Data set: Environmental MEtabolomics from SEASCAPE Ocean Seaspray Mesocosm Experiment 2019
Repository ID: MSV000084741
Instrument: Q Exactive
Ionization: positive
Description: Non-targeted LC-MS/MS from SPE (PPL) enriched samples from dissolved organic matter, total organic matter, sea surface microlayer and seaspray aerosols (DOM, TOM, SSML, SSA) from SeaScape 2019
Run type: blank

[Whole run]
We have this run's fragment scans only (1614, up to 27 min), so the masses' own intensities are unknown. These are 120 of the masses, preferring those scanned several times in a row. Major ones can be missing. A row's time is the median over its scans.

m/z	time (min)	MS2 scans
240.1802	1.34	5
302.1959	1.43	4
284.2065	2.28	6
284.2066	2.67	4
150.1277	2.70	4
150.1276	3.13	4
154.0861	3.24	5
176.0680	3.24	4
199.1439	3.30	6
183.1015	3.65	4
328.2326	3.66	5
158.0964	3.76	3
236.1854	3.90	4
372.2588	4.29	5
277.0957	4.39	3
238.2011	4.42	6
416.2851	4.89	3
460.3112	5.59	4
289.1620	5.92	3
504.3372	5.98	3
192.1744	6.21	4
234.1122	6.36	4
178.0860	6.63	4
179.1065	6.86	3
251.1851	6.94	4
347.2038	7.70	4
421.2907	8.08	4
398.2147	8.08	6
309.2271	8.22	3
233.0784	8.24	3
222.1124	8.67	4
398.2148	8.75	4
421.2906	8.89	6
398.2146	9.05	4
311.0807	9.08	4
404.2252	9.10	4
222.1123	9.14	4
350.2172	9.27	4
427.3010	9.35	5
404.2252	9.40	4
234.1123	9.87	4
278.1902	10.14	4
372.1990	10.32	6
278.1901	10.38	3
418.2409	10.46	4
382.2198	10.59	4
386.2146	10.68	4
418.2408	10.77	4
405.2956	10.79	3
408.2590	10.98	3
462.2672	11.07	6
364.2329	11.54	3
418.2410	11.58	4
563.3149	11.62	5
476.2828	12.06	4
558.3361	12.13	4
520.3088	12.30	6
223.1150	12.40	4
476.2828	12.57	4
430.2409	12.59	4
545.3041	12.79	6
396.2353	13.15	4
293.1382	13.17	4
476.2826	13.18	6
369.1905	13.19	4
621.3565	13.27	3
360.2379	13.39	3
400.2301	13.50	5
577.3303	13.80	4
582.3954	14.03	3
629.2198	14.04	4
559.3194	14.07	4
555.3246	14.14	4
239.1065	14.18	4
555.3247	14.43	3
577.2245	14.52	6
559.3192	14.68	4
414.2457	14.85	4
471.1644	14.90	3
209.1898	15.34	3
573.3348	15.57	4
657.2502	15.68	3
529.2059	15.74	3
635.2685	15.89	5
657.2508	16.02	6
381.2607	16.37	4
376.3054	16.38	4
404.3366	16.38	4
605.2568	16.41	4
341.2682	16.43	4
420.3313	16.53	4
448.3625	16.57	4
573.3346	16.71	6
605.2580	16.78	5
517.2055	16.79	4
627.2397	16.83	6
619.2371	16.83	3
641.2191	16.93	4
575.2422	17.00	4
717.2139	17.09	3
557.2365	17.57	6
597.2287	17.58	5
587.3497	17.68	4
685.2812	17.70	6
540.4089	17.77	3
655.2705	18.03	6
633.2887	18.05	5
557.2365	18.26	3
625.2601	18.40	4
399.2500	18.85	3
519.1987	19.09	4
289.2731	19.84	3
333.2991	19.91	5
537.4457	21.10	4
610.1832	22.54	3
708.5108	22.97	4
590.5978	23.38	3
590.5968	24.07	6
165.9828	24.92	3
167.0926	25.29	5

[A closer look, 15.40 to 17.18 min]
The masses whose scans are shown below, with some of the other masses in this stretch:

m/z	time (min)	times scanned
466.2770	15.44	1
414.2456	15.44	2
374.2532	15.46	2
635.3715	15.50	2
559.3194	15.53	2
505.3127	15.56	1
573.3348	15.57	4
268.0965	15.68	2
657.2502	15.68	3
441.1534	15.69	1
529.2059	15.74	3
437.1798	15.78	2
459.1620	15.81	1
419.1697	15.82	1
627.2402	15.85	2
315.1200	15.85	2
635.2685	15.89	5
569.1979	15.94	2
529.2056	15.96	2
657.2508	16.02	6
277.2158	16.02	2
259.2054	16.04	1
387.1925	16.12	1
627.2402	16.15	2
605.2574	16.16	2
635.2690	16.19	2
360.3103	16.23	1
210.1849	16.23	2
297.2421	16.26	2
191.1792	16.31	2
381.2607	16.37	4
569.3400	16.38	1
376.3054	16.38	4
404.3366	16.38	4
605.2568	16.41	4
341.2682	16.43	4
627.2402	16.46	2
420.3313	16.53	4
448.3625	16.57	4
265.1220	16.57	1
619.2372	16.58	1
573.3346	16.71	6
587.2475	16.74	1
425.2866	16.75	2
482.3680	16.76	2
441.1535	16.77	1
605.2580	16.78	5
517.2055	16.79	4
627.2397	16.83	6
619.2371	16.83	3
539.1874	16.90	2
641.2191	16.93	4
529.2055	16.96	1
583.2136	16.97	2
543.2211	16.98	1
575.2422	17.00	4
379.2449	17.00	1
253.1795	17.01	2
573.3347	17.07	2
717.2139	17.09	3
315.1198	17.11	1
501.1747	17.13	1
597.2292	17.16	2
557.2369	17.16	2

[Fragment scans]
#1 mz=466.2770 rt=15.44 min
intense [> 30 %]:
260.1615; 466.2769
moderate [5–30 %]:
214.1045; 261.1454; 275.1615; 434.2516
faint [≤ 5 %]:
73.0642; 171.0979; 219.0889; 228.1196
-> Neutral losses: CH4O to 434.2516. Formula candidates: C23H41NNaO7+, score 0.20.

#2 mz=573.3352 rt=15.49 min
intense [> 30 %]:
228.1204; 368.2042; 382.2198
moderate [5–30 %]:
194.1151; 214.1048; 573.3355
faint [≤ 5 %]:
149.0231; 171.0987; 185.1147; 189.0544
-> Formula candidates: C26H50N2NaO10+, score 0.09.

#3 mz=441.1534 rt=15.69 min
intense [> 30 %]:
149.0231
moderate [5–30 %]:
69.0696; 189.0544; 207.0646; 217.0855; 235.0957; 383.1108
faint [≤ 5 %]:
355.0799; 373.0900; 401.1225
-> Ion formula C24H25O8+; adduct and structure open. (p = 0.94). Likely class: Benzene and substituted derivatives.
Annotated peaks:
- 69.0696 C5H9+
- 149.0231 C8H5O3+
- 189.0544 C11H9O3+
- 207.0646 C11H11O4+
- 217.0855 C13H13O3+
- 235.0957 C13H15O4+
- 383.1108 C21H19O7+ (C3H6O lost)
- 401.1225 C21H21O8+ (C3H4 lost)

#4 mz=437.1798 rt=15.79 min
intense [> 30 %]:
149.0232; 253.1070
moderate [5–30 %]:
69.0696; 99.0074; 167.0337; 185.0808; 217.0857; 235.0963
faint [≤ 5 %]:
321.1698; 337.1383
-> Ion formula C22H29O9+; adduct and structure open. (p = 0.94).
Annotated peaks:
- 69.0696 C5H9+
- 99.0074 C4H3O3+
- 149.0232 C8H5O3+
- 167.0337 C8H7O4+
- 185.0808 C9H13O4+
- 217.0857 C13H13O3+
- 235.0963 C13H15O4+
- 253.1070 C13H17O5+
Chance of each structure for C22H28O9 [M+H]+:
- 0.13 CC(C)(CO)COC(=O)c1ccc(C(=O)OCC(C)(C)COC(=O)C=CC(=O)O)cc1 (in silico)
- 0.87 none of these

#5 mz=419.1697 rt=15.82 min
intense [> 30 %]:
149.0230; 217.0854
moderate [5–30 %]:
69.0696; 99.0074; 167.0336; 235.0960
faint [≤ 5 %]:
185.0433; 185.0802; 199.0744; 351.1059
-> Tentative composition C22H27O8+. (p = 0.66).
Annotated peaks:
- 69.0696 C5H9+
- 99.0074 C4H3O3+
- 149.0230 C8H5O3+
- 167.0336 C8H7O4+
- 217.0854 C13H13O3+
- 235.0960 C13H15O4+

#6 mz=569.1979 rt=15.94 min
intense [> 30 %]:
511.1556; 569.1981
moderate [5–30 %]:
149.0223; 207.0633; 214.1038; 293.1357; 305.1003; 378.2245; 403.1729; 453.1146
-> C28H34NaO11+; most likely C28H34O11 as [M+Na]+. No structure assigned. (p = 0.91).
Annotated peaks:
- 149.0223 C8H5O3+
- 207.0633 C9H12NaO4+
- 293.1357 C14H22NaO5+
- 305.1003 C16H17O6+
- 453.1146 C22H22NaO9+
- 511.1556 C25H28NaO10+ (C3H6O lost)
- 569.1981 C28H34NaO11+ precursor

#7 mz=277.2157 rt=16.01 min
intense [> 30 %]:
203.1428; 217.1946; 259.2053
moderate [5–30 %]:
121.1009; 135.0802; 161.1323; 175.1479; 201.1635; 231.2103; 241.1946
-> Ion formula C18H29O2+; adduct and structure open. (p = 1.00).
Annotated peaks:
- 121.1009 C9H13+
- 135.0802 C9H11O+
- 161.1323 C12H17+
- 175.1479 C13H19+
- 201.1635 C15H21+ (C3H8O2 lost)
- 203.1428 C14H19O+ (C4H10O lost)
- 217.1946 C16H25+ (C2H4O2 lost)
- 231.2103 C17H27+ (CH2O2 lost)
- 241.1946 C18H25+ (2 H2O lost)
- 259.2053 C18H27O+ (H2O lost)

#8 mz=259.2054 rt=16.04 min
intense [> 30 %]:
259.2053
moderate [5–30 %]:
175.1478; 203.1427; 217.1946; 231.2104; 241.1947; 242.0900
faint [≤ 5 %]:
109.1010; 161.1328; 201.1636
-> Ion formula C18H27O+; adduct and structure open. (p = 1.00).
Annotated peaks:
- 109.1010 C8H13+
- 161.1328 C12H17+ (C6H10O lost)
- 175.1478 C13H19+ (C5H8O lost)
- 201.1636 C15H21+ (C3H6O lost)
- 203.1427 C14H19O+ (C4H8 lost)
- 217.1946 C16H25+ (C2H2O lost)
- 231.2104 C17H27+ (CO lost)
- 241.1947 C18H25+ (H2O lost)
- 259.2053 C18H27O+ precursor

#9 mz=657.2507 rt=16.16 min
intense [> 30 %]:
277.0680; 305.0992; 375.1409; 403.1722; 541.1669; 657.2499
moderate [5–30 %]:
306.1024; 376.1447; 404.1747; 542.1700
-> C32H42NaO13+; most likely C32H42O13 as [M+Na]+. No structure assigned. (p = 0.95).
Annotated peaks:
- 277.0680 C12H14NaO6+
- 305.0992 C14H18NaO6+
- 375.1409 C18H24NaO7+
- 403.1722 C20H28NaO7+
- 541.1669 C26H30NaO11+
- 657.2499 C32H42NaO13+ precursor

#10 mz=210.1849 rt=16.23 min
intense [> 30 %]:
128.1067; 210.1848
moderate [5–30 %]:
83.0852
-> C13H24NO+; most likely C13H23NO as [M+H]+. No structure assigned. (p = 0.97).
Annotated peaks:
- 83.0852 C6H11+
- 128.1067 C7H14NO+ (C6H10 lost)
- 210.1848 C13H24NO+ precursor
Chance of each structure for C13H23NO [M+H]+:
- 0.40 N,N-dicyclohexylformamide, O=CN(C1CCCCC1)C1CCCCC1
- 0.07 N-cyclohexylcyclohexanecarboxamide, O=C(NC1CCCCC1)C1CCCCC1
- 0.53 none of these

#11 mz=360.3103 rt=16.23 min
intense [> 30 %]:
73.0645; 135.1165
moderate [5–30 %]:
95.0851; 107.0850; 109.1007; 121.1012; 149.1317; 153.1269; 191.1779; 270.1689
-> Tentative composition C20H42NO4+. (p = 0.78).
Annotated peaks:
- 73.0645 C4H9O+
- 95.0851 C7H11+
- 107.0850 C8H11+
- 109.1007 C8H13+
- 121.1012 C9H13+
- 135.1165 C10H15+
- 149.1317 C11H17+
- 153.1269 C10H17O+
Chance of each structure for C20H38O4 [M+NH4]+:
- 0.17 3-hexanoyloxytetradecanoic acid, CCCCCCCCCCCC(CC(=O)O)OC(=O)CCCCC
- 0.08 9-acetyloxyoctadecanoic acid, CCCCCCCCCC(CCCCCCCC(=O)O)OC(C)=O
- 0.07 8-hexanoyloxytetradecanoic acid, CCCCCCC(CCCCCCC(=O)O)OC(=O)CCCCC
- 0.06 8-acetyloxyoctadecanoic acid, CCCCCCCCCCC(CCCCCCC(=O)O)OC(C)=O
- 0.04 3-acetyloxy-16-methylheptadecanoic acid, CC(=O)OC(CCCCCCCCCCCCC(C)C)CC(=O)O
- 0.58 none of these

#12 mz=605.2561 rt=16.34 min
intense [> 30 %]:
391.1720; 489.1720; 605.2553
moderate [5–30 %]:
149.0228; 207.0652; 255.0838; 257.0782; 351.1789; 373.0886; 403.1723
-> C29H42NaO12+; most likely C29H42O12 as [M+Na]+. No structure assigned. (p = 0.94).
Annotated peaks:
- 149.0228 C8H5O3+
- 207.0652 C11H11O4+
- 255.0838 C10H16NaO6+
- 257.0782 C13H14NaO4+
- 351.1789 C19H27O6+
- 373.0886 C17H18NaO8+
- 391.1720 C19H28NaO7+
- 403.1723 C20H28NaO7+
- 489.1720 C23H30NaO10+
- 605.2553 C29H42NaO12+ precursor

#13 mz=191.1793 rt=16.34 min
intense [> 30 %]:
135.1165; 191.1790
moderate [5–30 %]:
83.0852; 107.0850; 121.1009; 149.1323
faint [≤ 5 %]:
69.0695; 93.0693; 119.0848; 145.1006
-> Ion formula C14H23+; adduct and structure open. (p = 1.00).
Annotated peaks:
- 83.0852 C6H11+
- 107.0850 C8H11+ (C6H12 lost)
- 121.1009 C9H13+ (C5H10 lost)
- 135.1165 C10H15+ (C4H8 lost)
- 149.1323 C11H17+ (C3H6 lost)
- 191.1790 C14H23+ precursor

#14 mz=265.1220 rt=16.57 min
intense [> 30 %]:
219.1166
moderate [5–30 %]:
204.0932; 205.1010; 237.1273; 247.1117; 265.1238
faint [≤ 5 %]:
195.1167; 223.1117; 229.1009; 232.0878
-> Ion formula C18H17O2+; adduct and structure open. (p = 0.99).
Annotated peaks:
- 195.1167 C15H15+ (C3H2O2 lost)
- 204.0932 C16H12+•
- 205.1010 C16H13+ (C2H4O2 lost)
- 219.1166 C17H15+ (CH2O2 lost)
- 229.1009 C18H13+ (2 H2O lost)
- 237.1273 C17H17O+ (CO lost)
- 247.1117 C18H15O+ (H2O lost)
- 265.1238 C18H17O2+ precursor

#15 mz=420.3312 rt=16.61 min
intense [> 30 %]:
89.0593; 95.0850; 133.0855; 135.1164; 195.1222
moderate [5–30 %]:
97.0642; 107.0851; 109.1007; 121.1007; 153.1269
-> C22H46NO6+; most likely C22H42O6 as [M+NH4]+. No structure assigned. (p = 0.91).
Annotated peaks:
- 95.0850 C7H11+
- 97.0642 C6H9O+
- 107.0851 C8H11+
- 109.1007 C8H13+
- 121.1007 C9H13+
- 135.1164 C10H15+
- 153.1269 C10H17O+
- 195.1222 C8H19O5+

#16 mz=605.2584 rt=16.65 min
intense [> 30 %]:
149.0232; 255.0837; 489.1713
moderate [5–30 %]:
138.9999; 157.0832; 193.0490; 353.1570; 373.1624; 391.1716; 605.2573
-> Tentative composition C31H41O12+. This scan alone may not settle the call.

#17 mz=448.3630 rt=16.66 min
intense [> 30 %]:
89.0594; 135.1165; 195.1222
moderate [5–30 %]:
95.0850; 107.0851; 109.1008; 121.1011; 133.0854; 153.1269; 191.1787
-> C24H50NO6+; most likely C24H46O6 as [M+NH4]+. No structure assigned. (p = 0.86).
Annotated peaks:
- 95.0850 C7H11+
- 107.0851 C8H11+
- 109.1008 C8H13+
- 121.1011 C9H13+
- 135.1165 C10H15+
- 153.1269 C10H17O+
- 191.1787 C14H23+
- 195.1222 C8H19O5+

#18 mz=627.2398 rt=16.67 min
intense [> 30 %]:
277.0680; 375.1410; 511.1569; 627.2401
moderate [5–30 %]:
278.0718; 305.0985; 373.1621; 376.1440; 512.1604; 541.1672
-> C31H40NaO12+; most likely C31H40O12 as [M+Na]+. No structure assigned. (p = 0.88).
Annotated peaks:
- 277.0680 C12H14NaO6+
- 305.0985 C14H18NaO6+
- 373.1621 C19H26NaO6+
- 375.1410 C18H24NaO7+
- 511.1569 C25H28NaO10+
- 627.2401 C31H40NaO12+ precursor

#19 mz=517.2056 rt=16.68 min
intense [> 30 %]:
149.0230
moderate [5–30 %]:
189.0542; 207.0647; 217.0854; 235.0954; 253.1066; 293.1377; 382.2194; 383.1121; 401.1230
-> C27H33O10+; most likely C27H32O10 as [M+H]+. No structure assigned. (p = 0.85).
Annotated peaks:
- 149.0230 C8H5O3+
- 189.0542 C11H9O3+
- 207.0647 C11H11O4+
- 217.0854 C13H13O3+
- 235.0954 C13H15O4+
- 253.1066 C13H17O5+
- 293.1377 C16H21O5+
- 383.1121 C21H19O7+
- 401.1230 C21H21O8+

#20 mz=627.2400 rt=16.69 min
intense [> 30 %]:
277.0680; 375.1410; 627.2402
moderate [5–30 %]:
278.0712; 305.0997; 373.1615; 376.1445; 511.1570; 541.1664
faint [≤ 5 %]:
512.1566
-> C31H40NaO12+; most likely C31H40O12 as [M+Na]+. No structure assigned. (p = 0.89).
Annotated peaks:
- 277.0680 C12H14NaO6+
- 305.0997 C14H18NaO6+
- 373.1615 C19H26NaO6+
- 375.1410 C18H24NaO7+
- 511.1570 C25H28NaO10+
- 541.1664 C26H30NaO11+ (C5H10O lost)
- 627.2402 C31H40NaO12+ precursor

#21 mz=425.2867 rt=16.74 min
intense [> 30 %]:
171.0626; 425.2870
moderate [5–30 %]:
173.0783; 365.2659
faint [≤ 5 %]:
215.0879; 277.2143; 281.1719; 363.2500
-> C22H42NaO6+; most likely C22H42O6 as [M+Na]+. No structure assigned. (p = 0.85).
Annotated peaks:
- 171.0626 C6H12NaO4+
- 173.0783 C6H14NaO4+
- 363.2500 C20H36NaO4+ (C2H6O2 lost)
- 365.2659 C20H38NaO4+ (C2H4O2 lost)
- 425.2870 C22H42NaO6+ precursor

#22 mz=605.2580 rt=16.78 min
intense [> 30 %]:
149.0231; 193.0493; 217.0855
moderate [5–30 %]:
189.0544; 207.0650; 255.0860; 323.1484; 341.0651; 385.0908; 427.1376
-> Comes out with scan 18, and together they fit one molecule, C31H40O12, as [M+Na]+ there and [M+H]+ here. That would make the ion C31H41O12+.
Annotated peaks:
- 149.0231 C8H5O3+
- 189.0544 C11H9O3+
- 193.0493 C10H9O4+
- 207.0650 C11H11O4+
- 217.0855 C13H13O3+
- 255.0860 C12H15O6+
- 323.1484 C17H23O6+
- 341.0651 C18H13O7+
- 385.0908 C20H17O8+
- 427.1376 C23H23O8+

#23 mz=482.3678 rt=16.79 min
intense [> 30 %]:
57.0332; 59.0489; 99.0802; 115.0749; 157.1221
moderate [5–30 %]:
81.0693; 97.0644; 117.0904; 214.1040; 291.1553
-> C24H52NO8+; most likely C24H48O8 as [M+NH4]+. No structure assigned. (p = 0.87). Likely class: Organooxygen compounds.
Annotated peaks:
- 57.0332 C3H5O+
- 59.0489 C3H7O+
- 81.0693 C6H9+
- 97.0644 C6H9O+
- 99.0802 C6H11O+
- 115.0749 C6H11O2+
- 117.0904 C6H13O2+
- 157.1221 C9H17O2+
Chance of each structure for C24H48O8 [M+NH4]+:
- 0.22 C=CCOCC(C)OCC(C)OCC(C)OCC(C)OCC(C)OCC(C)OCC(C)O (in silico)
- 0.78 none of these

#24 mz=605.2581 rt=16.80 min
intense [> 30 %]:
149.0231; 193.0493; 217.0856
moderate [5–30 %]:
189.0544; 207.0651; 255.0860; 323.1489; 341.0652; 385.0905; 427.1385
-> Comes out with scan 18, and together they fit one molecule, C31H40O12, as [M+Na]+ there and [M+H]+ here. That would make the ion C31H41O12+.
Annotated peaks:
- 149.0231 C8H5O3+
- 189.0544 C11H9O3+
- 193.0493 C10H9O4+
- 207.0651 C11H11O4+
- 217.0856 C13H13O3+
- 255.0860 C12H15O6+
- 323.1489 C17H23O6+
- 341.0652 C18H13O7+
- 385.0905 C20H17O8+
- 427.1385 C23H23O8+

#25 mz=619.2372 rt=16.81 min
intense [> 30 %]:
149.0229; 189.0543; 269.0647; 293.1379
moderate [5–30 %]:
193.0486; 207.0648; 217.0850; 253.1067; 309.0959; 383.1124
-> Tentative composition C31H39O13+. (p = 0.53).
Annotated peaks:
- 149.0229 C8H5O3+
- 189.0543 C11H9O3+
- 193.0486 C10H9O4+
- 207.0648 C11H11O4+
- 217.0850 C13H13O3+
- 253.1067 C13H17O5+
- 269.0647 C12H13O7+
- 293.1379 C16H21O5+
- 309.0959 C15H17O7+
- 383.1124 C21H19O7+

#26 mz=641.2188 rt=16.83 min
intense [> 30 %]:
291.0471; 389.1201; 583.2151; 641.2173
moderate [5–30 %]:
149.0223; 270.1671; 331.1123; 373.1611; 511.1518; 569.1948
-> C31H38NaO13+; most likely C31H38O13 as [M+Na]+. No structure assigned. (p = 0.94).
Annotated peaks:
- 149.0223 C8H5O3+
- 291.0471 C12H12NaO7+
- 373.1611 C19H26NaO6+
- 389.1201 C18H22NaO8+
- 641.2173 C31H38NaO13+ precursor

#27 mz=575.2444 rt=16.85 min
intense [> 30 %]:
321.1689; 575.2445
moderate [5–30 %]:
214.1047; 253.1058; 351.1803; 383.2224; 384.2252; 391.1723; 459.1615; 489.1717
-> C28H40NaO11+; most likely C28H40O11 as [M+Na]+. No structure assigned. This scan alone may not settle the call. (p = 0.85).
Annotated peaks:
- 253.1058 C13H17O5+
- 321.1689 C18H25O5+
- 351.1803 C19H27O6+
- 384.2252 C22H33NaO4+•
- 391.1723 C19H28NaO7+
- 459.1615 C22H28NaO9+
- 489.1717 C23H30NaO10+ (C5H10O lost)
- 575.2445 C28H40NaO11+ precursor

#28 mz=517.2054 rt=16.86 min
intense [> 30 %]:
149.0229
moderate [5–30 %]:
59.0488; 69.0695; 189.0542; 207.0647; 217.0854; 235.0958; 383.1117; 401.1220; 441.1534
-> C27H33O10+; most likely C27H32O10 as [M+H]+. No structure assigned. (p = 0.73).
Annotated peaks:
- 59.0488 C3H7O+
- 69.0695 C5H9+
- 149.0229 C8H5O3+
- 189.0542 C11H9O3+
- 207.0647 C11H11O4+
- 217.0854 C13H13O3+
- 235.0958 C13H15O4+
- 383.1117 C21H19O7+
- 401.1220 C21H21O8+
- 441.1534 C24H25O8+ (C3H8O2 lost)

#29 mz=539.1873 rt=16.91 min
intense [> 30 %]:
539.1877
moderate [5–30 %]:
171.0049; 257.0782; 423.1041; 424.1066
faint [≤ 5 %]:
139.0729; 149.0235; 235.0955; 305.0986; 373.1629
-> C27H32NaO10+; most likely C27H32O10 as [M+Na]+. No structure assigned. (p = 0.96). Likely class: Benzene and substituted derivatives.
Annotated peaks:
- 139.0729 C6H12NaO2+
- 149.0235 C8H5O3+
- 235.0955 C13H15O4+
- 257.0782 C13H14NaO4+
- 305.0986 C14H18NaO6+
- 373.1629 C21H25O6+
- 423.1041 C21H20NaO8+
- 539.1877 C27H32NaO10+ precursor

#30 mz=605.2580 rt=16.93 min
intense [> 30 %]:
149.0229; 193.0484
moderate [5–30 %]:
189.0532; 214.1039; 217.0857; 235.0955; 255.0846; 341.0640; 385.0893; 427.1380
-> This mass peaks at the same time as that of scan 18, and the two masses fit one molecule, C31H40O12, as [M+Na]+ there and [M+H]+ here. That would make the ion C31H41O12+.
Annotated peaks:
- 149.0229 C8H5O3+
- 193.0484 C10H9O4+
- 217.0857 C13H13O3+
- 235.0955 C13H15O4+
- 341.0640 C18H13O7+
- 427.1380 C23H23O8+

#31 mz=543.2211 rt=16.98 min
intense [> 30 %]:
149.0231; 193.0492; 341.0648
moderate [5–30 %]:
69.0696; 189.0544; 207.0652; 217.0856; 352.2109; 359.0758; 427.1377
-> C29H35O10+; most likely C29H34O10 as [M+H]+. No structure assigned. (p = 0.80).
Annotated peaks:
- 69.0696 C5H9+
- 149.0231 C8H5O3+
- 189.0544 C11H9O3+
- 193.0492 C10H9O4+
- 207.0652 C11H11O4+
- 217.0856 C13H13O3+
- 341.0648 C18H13O7+
- 359.0758 C18H15O8+
- 427.1377 C23H23O8+

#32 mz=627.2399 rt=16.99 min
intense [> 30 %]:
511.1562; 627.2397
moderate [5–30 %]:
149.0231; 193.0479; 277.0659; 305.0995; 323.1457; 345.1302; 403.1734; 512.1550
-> C31H40NaO12+; most likely C31H40O12 as [M+Na]+. No structure assigned. (p = 0.74).
Annotated peaks:
- 149.0231 C8H5O3+
- 305.0995 C14H18NaO6+
- 323.1457 C15H24NaO6+
- 345.1302 C17H22NaO6+
- 511.1562 C25H28NaO10+
- 627.2397 C31H40NaO12+ precursor

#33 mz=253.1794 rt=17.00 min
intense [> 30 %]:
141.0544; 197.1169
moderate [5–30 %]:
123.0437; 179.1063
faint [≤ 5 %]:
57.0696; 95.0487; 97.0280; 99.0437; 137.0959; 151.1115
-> C15H25O3+; most likely C15H24O3 as [M+H]+. No structure assigned. (p = 0.95).
Annotated peaks:
- 97.0280 C5H5O2+
- 123.0437 C7H7O2+
- 141.0544 C7H9O3+
- 179.1063 C11H15O2+ (C4H10O lost)
- 197.1169 C11H17O3+ (C4H8 lost)
Chance of each structure for C15H24O3 [M+H]+:
- 0.09 5,7-ditert-butyl-8-oxabicyclo[3.2.1]octane-3,6-dione, CC(C)(C)C1C(=O)C2(C(C)(C)C)CC(=O)CC1O2
- 0.04 CC(C)(C)CC(=O)C=CC=CC(=O)OC(C)(C)C (in silico)
- 0.87 none of these

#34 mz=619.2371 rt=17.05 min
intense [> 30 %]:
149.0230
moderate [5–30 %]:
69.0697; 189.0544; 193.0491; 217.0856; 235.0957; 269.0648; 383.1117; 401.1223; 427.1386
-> Tentative composition C31H39O13+. (p = 0.76).
Annotated peaks:
- 69.0697 C5H9+
- 149.0230 C8H5O3+
- 189.0544 C11H9O3+
- 193.0491 C10H9O4+
- 217.0856 C13H13O3+
- 235.0957 C13H15O4+
- 269.0648 C12H13O7+
- 383.1117 C21H19O7+
- 401.1223 C21H21O8+
- 427.1386 C23H23O8+

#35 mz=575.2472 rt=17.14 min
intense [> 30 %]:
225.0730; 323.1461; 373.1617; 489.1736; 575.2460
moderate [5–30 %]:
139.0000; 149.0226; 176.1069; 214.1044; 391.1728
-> Tentative composition C28H40NaO11+. (p = 0.53).
Annotated peaks:
- 139.0000 C4H4NaO4+
- 149.0226 C8H5O3+
- 225.0730 C9H14NaO5+
- 323.1461 C15H24NaO6+
- 373.1617 C19H26NaO6+
- 575.2460 C28H40NaO11+ precursor

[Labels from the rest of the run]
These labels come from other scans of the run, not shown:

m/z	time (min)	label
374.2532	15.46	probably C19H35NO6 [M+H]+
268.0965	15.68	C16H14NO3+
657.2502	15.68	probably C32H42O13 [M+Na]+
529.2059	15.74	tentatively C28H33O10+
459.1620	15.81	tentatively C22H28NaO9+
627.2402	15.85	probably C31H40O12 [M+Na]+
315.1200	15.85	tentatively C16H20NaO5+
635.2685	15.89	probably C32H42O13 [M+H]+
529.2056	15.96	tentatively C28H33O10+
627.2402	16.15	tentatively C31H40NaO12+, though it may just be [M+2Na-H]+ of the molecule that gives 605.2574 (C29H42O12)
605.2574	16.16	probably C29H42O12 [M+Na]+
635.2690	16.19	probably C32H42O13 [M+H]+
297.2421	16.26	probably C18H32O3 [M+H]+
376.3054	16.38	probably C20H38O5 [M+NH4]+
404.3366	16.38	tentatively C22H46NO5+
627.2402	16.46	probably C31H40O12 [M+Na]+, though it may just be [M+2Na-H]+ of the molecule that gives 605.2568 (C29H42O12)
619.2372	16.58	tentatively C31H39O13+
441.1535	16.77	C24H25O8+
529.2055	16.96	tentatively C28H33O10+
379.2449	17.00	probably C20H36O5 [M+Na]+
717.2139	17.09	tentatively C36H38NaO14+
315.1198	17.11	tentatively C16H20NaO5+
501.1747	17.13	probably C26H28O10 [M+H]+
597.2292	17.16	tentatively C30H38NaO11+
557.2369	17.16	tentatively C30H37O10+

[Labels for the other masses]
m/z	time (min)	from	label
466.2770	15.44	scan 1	unassigned
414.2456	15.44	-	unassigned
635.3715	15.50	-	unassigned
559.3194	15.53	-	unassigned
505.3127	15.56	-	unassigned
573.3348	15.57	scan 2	unassigned
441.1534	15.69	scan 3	C24H25O8+
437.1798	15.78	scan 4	C22H29O9+
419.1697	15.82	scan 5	tentatively C22H27O8+
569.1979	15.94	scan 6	probably C28H34O11 [M+Na]+
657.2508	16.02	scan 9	probably C32H42O13 [M+Na]+
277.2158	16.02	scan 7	C18H29O2+
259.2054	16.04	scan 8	C18H27O+
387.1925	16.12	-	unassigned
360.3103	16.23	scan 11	tentatively C20H42NO4+
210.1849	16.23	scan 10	probably C13H23NO [M+H]+
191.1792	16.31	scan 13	C14H23+
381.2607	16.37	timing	probably [M+Na]+ of the molecule that gives 376.3054 (C20H38O5)
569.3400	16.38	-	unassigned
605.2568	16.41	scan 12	probably C29H42O12 [M+Na]+
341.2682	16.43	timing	probably [M+H-H2O]+ of the molecule that gives 376.3054 (C20H38O5)
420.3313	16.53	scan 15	probably C22H42O6 [M+NH4]+
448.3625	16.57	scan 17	probably C24H46O6 [M+NH4]+
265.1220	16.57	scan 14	C18H17O2+
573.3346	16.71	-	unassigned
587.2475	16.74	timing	probably [M+H-H2O]+ of the molecule that gives 605.2580 (C31H40O12)
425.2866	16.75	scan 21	probably C22H42O6 [M+Na]+
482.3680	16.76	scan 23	probably C24H48O8 [M+NH4]+
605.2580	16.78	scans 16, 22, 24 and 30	probably C31H40O12 [M+H]+
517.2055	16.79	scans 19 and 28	probably C27H32O10 [M+H]+
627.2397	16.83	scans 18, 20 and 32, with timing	probably [M+Na]+ of the molecule that gives 605.2580 (C31H40O12)
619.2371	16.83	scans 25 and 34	tentatively C31H39O13+
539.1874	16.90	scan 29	probably C27H32O10 [M+Na]+
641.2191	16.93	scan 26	probably C31H38O13 [M+Na]+
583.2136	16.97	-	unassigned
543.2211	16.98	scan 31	probably C29H34O10 [M+H]+
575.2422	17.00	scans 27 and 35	probably C28H40O11 [M+Na]+
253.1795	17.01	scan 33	probably C15H24O3 [M+H]+
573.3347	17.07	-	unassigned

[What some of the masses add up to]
- At 16.38 min, 3 masses probably come from one molecule, C20H38O5: 376.3054 [M+NH4]+, 381.2607 [M+Na]+ and 341.2682 [M+H-H2O]+.
- At 16.78 min, 3 masses probably come from one molecule, C31H40O12: 605.2580 [M+H]+, 627.2397 [M+Na]+ and 587.2475 [M+H-H2O]+.